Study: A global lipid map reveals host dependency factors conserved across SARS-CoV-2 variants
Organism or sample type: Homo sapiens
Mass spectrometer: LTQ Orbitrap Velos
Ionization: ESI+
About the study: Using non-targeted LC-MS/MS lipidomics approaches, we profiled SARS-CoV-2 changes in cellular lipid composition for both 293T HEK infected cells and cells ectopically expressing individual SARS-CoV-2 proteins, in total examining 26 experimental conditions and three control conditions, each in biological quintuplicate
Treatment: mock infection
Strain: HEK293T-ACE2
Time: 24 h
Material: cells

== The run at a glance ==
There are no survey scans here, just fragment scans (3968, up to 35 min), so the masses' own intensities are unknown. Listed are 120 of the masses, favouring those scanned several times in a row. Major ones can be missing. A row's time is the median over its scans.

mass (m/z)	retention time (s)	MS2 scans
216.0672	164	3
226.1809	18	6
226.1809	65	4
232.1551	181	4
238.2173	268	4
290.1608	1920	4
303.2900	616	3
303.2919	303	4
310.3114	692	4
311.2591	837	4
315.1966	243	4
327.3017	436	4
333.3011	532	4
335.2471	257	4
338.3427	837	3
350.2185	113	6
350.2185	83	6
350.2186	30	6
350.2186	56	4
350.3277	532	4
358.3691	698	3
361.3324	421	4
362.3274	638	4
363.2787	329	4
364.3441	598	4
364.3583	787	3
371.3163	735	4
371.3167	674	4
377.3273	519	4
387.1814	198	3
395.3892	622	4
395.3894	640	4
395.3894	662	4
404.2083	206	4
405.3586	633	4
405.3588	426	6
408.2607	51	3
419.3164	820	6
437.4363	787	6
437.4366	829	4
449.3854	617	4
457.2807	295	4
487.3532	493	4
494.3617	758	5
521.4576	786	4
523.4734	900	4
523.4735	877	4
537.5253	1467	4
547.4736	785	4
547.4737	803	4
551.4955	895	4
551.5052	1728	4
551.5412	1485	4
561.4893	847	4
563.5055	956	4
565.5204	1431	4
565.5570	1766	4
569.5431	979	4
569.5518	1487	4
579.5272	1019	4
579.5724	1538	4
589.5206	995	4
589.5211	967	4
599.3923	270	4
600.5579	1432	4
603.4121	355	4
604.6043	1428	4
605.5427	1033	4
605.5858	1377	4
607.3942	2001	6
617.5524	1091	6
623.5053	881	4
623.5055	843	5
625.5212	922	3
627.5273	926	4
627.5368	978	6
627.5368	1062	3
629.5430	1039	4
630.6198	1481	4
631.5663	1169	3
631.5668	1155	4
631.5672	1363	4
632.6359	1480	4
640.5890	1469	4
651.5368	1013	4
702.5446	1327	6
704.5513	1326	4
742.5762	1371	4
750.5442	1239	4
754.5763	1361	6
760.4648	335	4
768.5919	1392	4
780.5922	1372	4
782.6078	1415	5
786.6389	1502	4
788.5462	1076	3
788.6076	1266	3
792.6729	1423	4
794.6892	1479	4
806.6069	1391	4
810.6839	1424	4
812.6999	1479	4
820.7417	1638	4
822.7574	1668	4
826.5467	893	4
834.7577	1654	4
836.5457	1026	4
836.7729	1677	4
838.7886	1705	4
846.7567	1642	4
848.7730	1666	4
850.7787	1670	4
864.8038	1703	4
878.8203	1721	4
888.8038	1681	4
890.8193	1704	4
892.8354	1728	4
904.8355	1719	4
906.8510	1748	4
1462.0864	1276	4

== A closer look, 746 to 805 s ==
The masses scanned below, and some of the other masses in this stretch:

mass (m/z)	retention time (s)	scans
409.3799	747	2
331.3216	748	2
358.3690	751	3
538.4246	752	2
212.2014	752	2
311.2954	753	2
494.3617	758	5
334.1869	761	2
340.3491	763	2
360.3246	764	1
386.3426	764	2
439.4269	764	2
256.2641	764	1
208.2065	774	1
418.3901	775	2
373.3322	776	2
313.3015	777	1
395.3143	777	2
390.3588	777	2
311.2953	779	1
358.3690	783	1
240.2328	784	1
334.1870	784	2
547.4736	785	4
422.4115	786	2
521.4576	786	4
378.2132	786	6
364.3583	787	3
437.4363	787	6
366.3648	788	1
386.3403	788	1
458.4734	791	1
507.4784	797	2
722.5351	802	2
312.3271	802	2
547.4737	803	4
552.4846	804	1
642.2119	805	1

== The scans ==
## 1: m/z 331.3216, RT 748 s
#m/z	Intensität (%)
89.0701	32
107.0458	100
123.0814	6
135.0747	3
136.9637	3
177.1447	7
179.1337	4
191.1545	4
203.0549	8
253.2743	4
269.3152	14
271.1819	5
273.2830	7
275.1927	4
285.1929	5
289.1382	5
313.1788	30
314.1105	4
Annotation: The ion is C20H43O3+. This scan alone may not settle the call. Much of the strong signal is not assigned to this ion.

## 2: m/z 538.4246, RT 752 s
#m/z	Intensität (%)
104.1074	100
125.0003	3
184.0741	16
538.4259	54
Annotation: The ion is C28H61NO6P+. Confidence 1.00.
Peak formulas, by exact mass: 104.1074 C5H14NO+ | 184.0741 C5H15NO4P+ | 538.4259 precursor

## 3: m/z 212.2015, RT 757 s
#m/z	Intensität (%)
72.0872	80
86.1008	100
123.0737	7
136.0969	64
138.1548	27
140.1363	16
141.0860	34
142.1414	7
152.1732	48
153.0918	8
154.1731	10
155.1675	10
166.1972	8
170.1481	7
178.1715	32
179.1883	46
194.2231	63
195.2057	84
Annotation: Ion formula probably C13H26NO+. Much of the strong signal is not assigned to this ion.

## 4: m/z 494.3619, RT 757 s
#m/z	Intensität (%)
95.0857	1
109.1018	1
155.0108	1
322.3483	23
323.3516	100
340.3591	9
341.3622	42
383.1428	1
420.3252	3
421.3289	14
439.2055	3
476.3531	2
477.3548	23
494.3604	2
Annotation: The ion is C25H53NO6P+. This scan alone may not settle the call.

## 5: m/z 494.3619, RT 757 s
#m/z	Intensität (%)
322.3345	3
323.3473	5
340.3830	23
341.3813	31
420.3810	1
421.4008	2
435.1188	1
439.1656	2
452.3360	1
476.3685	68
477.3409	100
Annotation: The ion is C25H53NO6P+. This scan alone may not settle the call.

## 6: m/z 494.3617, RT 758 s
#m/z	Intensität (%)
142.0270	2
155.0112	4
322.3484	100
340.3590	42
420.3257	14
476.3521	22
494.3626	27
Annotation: Lipid LPE O-20:1 (C25H52NO6P, [M+H]+); chains and positions are not fixed. Confidence 0.91.
Peak formulas, by exact mass: 155.0112 C3H8O5P+ | 322.3484 C22H44N+ | 340.3590 C22H46NO+ | 420.3257 C22H47NO4P+ (C3H6O2 lost) | 476.3521 C25H51NO5P+ (H2O lost) | 494.3626 precursor

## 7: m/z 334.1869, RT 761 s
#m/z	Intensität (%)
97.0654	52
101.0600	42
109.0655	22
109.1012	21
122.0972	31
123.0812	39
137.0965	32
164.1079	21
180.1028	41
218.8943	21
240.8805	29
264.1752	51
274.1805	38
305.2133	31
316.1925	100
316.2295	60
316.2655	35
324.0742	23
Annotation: Fragments with one fitting formula: 137.0965 C9H13O+, 123.0812 C8H11O+, 122.0972 C8H12N+, 109.1012 C8H13+, 109.0655 C7H9O+, 101.0600 C5H9O2+, 97.0654 C6H9O+.

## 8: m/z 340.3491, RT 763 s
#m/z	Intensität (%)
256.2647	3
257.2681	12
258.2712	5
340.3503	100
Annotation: Ion formula probably C22H44NO+. The selected precursor is its M+2 isotope peak.

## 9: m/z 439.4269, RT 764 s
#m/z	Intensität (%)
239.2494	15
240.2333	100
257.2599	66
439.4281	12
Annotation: Likely formula C27H54N2O2 ([M+H]+, ion C27H55N2O2+). Confidence 0.80.
Peak formulas, by exact mass: 239.2494 C15H31N2+ | 240.2333 C15H30NO+ | 257.2599 C15H33N2O+ | 439.4281 precursor
Possible structures for C27H54N2O2 [M+H]+ (probability): N-[3-(dodecanoylamino)propyl]dodecanamide, CCCCCCCCCCCC(=O)NCCCNC(=O)CCCCCCCCCCC (0.22) | N-[2-(dodecanoylamino)propyl]dodecanamide, CCCCCCCCCCCC(=O)NCC(C)NC(=O)CCCCCCCCCCC (0.08) | other (0.70)

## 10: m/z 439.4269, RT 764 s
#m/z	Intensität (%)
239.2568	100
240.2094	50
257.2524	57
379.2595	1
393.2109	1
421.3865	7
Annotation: The ion is C27H55N2O2+. This scan alone may not settle the call. Much of the strong signal is not assigned to this ion.

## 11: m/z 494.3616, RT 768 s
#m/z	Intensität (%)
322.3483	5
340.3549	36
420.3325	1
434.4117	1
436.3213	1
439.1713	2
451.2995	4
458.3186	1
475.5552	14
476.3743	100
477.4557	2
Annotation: The ion is C25H53NO6P+. This scan alone may not settle the call. Much of the strong signal is not assigned to this ion.

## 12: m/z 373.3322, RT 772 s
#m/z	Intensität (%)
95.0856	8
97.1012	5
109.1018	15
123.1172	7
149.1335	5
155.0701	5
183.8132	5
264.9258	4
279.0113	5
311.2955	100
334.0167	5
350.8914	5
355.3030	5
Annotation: Tentatively 2-(2-hydroxyethoxy)ethyl octadecanoate, CCCCCCCCCCCCCCCCCC(=O)OCCOCCO or a related isomer (C22H44O4, [M+H]+). Confidence 0.59. Class: Fatty Acyls.
Peak formulas, by exact mass: 95.0856 C7H11+ | 97.1012 C7H13+ | 109.1018 C8H13+ | 123.1172 C9H15+ | 149.1335 C11H17+ | 311.2955 C20H39O2+ (C2H6O2 lost)

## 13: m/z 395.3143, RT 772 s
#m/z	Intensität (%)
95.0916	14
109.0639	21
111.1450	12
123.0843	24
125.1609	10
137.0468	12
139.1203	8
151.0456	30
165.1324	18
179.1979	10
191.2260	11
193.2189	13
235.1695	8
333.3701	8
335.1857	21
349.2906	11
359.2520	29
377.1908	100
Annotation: Elutes with scan 12, and together they fit one molecule, C22H44O4, as [M+H]+ there and [M+Na]+ here. So this ion is probably C22H44NaO4+.

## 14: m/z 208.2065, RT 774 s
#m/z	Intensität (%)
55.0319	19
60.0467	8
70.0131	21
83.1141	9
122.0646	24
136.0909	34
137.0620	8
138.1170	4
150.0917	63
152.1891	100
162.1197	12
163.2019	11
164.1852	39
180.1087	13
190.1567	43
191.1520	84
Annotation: Ion formula probably C14H26N+. Much of the strong signal is not assigned to this ion.

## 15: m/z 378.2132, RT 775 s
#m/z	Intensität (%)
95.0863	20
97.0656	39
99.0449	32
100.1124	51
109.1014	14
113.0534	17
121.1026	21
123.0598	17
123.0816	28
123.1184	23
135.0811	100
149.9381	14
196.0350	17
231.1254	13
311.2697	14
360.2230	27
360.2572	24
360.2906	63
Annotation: Fragments with one fitting formula: 135.0811 C9H11O+, 123.0816 C8H11O+, 109.1014 C8H13+, 100.1124 C6H14N+, 99.0449 C5H7O2+, 97.0656 C6H9O+, 95.0863 C7H11+.

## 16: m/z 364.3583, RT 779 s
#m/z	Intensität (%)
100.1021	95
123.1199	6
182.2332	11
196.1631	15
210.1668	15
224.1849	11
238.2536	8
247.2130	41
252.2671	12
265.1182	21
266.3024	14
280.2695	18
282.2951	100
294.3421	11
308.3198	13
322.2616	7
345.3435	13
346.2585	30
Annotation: Ion formula probably C24H46NO+. This scan alone may not settle the call. Much of the strong signal is not assigned to this ion.

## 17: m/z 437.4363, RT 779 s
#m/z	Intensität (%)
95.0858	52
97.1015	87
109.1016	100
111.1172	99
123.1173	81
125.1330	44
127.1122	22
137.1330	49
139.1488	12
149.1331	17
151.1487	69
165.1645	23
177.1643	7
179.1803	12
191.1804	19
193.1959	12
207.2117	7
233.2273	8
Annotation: The ion is C29H57O2+. Confidence 0.96.
Peak formulas, by exact mass: 95.0858 C7H11+ | 97.1015 C7H13+ | 109.1016 C8H13+ | 111.1172 C8H15+ | 123.1173 C9H15+ | 125.1330 C9H17+ | 127.1122 C8H15O+ | 137.1330 C10H17+ | 139.1488 C10H19+ | 149.1331 C11H17+ | 151.1487 C11H19+ | 165.1645 C12H21+ | 177.1643 C13H21+ | 179.1803 C13H23+ | 191.1804 C14H23+ | 193.1959 C14H25+ | 207.2117 C15H27+ | 233.2273 C17H29+

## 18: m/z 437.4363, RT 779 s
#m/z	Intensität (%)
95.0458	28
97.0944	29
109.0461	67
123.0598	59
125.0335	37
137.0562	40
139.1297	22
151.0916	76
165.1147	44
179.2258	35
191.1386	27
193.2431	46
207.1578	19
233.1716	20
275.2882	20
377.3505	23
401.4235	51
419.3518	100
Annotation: The ion is C29H57O2+. This scan alone may not settle the call. Much of the strong signal is not assigned to this ion.

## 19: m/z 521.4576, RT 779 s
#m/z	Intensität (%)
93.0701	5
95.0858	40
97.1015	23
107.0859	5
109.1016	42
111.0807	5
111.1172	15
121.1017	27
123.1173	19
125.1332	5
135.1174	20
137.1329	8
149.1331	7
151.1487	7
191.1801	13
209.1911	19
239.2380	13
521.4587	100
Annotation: The ion is C33H61O4+. Confidence 1.00. Class: Glycerolipids.
Peak formulas, by exact mass: 93.0701 C7H9+ | 95.0858 C7H11+ | 97.1015 C7H13+ | 107.0859 C8H11+ | 109.1016 C8H13+ | 111.0807 C7H11O+ | 111.1172 C8H15+ | 121.1017 C9H13+ | 123.1173 C9H15+ | 125.1332 C9H17+ | 135.1174 C10H15+ | 137.1329 C10H17+ | 149.1331 C11H17+ | 151.1487 C11H19+ | 191.1801 C14H23+ | 209.1911 C14H25O+ | 239.2380 C16H31O+ | 521.4587 precursor

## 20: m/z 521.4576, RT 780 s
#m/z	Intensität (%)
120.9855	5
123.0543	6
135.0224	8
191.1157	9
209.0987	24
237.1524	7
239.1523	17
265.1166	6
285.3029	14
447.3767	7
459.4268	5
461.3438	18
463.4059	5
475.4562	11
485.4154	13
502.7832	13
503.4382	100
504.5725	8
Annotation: The ion is C33H61O4+. This scan alone may not settle the call. Much of the strong signal is not assigned to this ion.

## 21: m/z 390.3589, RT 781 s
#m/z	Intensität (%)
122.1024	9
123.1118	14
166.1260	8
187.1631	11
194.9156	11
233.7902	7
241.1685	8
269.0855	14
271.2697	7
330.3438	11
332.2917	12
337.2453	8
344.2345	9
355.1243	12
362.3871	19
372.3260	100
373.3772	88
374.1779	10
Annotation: Ion formula probably C22H48NO4+. Another ion of the same compound would help confirm this. Much of the strong signal is not assigned to this ion.

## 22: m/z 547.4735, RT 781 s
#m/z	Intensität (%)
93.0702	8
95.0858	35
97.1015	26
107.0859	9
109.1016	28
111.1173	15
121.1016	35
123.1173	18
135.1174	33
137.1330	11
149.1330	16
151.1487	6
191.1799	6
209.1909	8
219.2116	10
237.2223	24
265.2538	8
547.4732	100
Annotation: Likely formula C35H64O5 ([M+H-H2O]+, ion C35H63O4+). Confidence 0.91.
Peak formulas, by exact mass: 93.0702 C7H9+ | 95.0858 C7H11+ | 97.1015 C7H13+ | 107.0859 C8H11+ | 109.1016 C8H13+ | 111.1173 C8H15+ | 121.1016 C9H13+ | 123.1173 C9H15+ | 135.1174 C10H15+ | 137.1330 C10H17+ | 149.1330 C11H17+ | 151.1487 C11H19+ | 191.1799 C14H23+ | 209.1909 C14H25O+ | 219.2116 C16H27+ | 237.2223 C16H29O+ | 265.2538 C18H33O+ | 547.4732 precursor

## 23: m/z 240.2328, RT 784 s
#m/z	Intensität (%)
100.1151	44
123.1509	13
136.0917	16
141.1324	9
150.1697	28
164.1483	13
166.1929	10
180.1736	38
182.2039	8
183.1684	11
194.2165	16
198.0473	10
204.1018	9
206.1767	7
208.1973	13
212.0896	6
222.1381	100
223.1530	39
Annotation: Ion formula probably C15H30NO+. Much of the strong signal is not assigned to this ion.

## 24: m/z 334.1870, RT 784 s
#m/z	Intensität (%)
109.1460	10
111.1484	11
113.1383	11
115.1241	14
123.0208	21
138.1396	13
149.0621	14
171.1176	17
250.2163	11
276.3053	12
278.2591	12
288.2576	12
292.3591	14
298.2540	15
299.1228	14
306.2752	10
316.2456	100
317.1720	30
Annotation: Unknown.

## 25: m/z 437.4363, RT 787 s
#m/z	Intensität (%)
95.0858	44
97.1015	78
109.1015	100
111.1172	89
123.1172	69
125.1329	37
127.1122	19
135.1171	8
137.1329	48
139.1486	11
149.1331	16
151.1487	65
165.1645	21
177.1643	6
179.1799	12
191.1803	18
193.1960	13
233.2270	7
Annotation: The ion is C29H57O2+. Confidence 0.96.
Peak formulas, by exact mass: 95.0858 C7H11+ | 97.1015 C7H13+ | 109.1015 C8H13+ | 111.1172 C8H15+ | 123.1172 C9H15+ | 125.1329 C9H17+ | 127.1122 C8H15O+ | 135.1171 C10H15+ | 137.1329 C10H17+ | 139.1486 C10H19+ | 149.1331 C11H17+ | 151.1487 C11H19+ | 165.1645 C12H21+ | 177.1643 C13H21+ | 179.1799 C13H23+ | 191.1803 C14H23+ | 193.1960 C14H25+ | 233.2270 C17H29+

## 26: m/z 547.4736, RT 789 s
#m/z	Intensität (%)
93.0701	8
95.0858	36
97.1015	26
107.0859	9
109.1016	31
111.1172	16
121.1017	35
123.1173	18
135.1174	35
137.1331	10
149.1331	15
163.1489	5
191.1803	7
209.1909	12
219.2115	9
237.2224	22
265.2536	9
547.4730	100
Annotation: Likely formula C35H64O5 ([M+H-H2O]+, ion C35H63O4+). Confidence 0.92. Class: Glycerolipids.
Peak formulas, by exact mass: 93.0701 C7H9+ | 95.0858 C7H11+ | 97.1015 C7H13+ | 107.0859 C8H11+ | 109.1016 C8H13+ | 111.1172 C8H15+ | 121.1017 C9H13+ | 123.1173 C9H15+ | 135.1174 C10H15+ | 137.1331 C10H17+ | 149.1331 C11H17+ | 163.1489 C12H19+ | 191.1803 C14H23+ | 209.1909 C14H25O+ | 219.2115 C16H27+ | 237.2224 C16H29O+ | 265.2536 C18H33O+ | 547.4730 precursor

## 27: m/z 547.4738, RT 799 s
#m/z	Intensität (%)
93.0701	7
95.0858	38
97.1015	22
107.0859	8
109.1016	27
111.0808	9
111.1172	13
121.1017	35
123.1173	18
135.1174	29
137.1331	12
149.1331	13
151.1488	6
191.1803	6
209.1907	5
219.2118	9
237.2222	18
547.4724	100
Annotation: The ion is C35H63O4+. Confidence 0.97. Class: Glycerolipids.
Peak formulas, by exact mass: 93.0701 C7H9+ | 95.0858 C7H11+ | 97.1015 C7H13+ | 107.0859 C8H11+ | 109.1016 C8H13+ | 111.0808 C7H11O+ | 111.1172 C8H15+ | 121.1017 C9H13+ | 123.1173 C9H15+ | 135.1174 C10H15+ | 137.1331 C10H17+ | 149.1331 C11H17+ | 151.1488 C11H19+ | 191.1803 C14H23+ | 209.1907 C14H25O+ | 219.2118 C16H27+ | 237.2222 C16H29O+ | 547.4724 precursor

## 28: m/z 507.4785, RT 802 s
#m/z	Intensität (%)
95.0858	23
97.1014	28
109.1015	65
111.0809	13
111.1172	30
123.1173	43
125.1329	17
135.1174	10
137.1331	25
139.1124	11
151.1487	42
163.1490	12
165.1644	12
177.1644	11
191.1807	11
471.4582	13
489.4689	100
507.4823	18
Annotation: The ion is C33H63O3+. Confidence 0.98.
Peak formulas, by exact mass: 95.0858 C7H11+ | 97.1014 C7H13+ | 109.1015 C8H13+ | 111.0809 C7H11O+ | 111.1172 C8H15+ | 123.1173 C9H15+ | 125.1329 C9H17+ | 135.1174 C10H15+ | 137.1331 C10H17+ | 139.1124 C9H15O+ | 151.1487 C11H19+ | 163.1490 C12H19+ | 165.1644 C12H21+ | 177.1644 C13H21+ | 191.1807 C14H23+ | 471.4582 C33H59O+ (2 H2O lost) | 489.4689 C33H61O2+ (H2O lost) | 507.4823 precursor

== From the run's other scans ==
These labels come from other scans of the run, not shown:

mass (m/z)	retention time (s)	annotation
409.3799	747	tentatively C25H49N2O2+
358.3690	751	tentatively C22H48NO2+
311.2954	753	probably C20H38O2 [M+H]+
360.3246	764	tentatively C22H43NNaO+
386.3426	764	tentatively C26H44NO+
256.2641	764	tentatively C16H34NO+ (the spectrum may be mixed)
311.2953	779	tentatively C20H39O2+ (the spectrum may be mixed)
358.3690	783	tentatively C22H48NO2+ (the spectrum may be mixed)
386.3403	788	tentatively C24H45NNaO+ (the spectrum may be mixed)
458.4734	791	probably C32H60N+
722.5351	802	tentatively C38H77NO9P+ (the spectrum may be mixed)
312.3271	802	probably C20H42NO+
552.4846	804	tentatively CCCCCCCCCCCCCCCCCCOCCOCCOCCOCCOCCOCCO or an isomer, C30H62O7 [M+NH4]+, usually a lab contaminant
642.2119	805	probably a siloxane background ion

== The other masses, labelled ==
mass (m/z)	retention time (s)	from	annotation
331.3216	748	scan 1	probably C20H43O3+ (the spectrum may be mixed)
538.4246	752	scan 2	C28H61NO6P+
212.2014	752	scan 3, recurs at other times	tentatively C13H26NO+ (the spectrum may be mixed) (perhaps background, or a peak's tail)
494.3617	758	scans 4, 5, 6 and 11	LPE O-20:1, C25H52NO6P [M+H]+
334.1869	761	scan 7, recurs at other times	not assigned (perhaps background, or a peak's tail)
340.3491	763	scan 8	perhaps an isotope peak of C22H44NO+
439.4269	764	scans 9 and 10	probably C27H54N2O2 [M+H]+
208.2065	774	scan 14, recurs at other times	tentatively C14H26N+ (the spectrum may be mixed) (perhaps background, or a peak's tail)
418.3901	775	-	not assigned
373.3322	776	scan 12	tentatively 2-(2-hydroxyethoxy)ethyl octadecanoate or an isomer, C22H44O4 [M+H]+, usually a lab contaminant
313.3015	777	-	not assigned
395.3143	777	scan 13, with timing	probably [M+Na]+ of the molecule that gives 373.3322 (tentatively 2-(2-hydroxyethoxy)ethyl octadecanoate or an isomer), usually a lab contaminant
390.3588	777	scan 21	tentatively C22H48NO4+ (the spectrum may be mixed)
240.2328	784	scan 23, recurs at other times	tentatively C15H30NO+ (the spectrum may be mixed) (perhaps background, or a peak's tail)
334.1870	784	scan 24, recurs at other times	not assigned (perhaps background, or a peak's tail)
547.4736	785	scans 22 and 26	probably C35H64O5 [M+H-H2O]+
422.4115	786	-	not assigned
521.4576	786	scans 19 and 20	C33H61O4+
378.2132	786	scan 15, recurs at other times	not assigned (perhaps background, or a peak's tail)
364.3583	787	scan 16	tentatively C24H46NO+ (the spectrum may be mixed)
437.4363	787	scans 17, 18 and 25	C29H57O2+
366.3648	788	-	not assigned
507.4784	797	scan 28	C33H63O3+
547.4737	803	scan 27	C35H63O4+

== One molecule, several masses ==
- At 776 s, 2 masses probably come from one molecule, tentatively 2-(2-hydroxyethoxy)ethyl octadecanoate or an isomer (C22H44O4), usually a lab contaminant: 373.3322 [M+H]+ and 395.3143 [M+Na]+.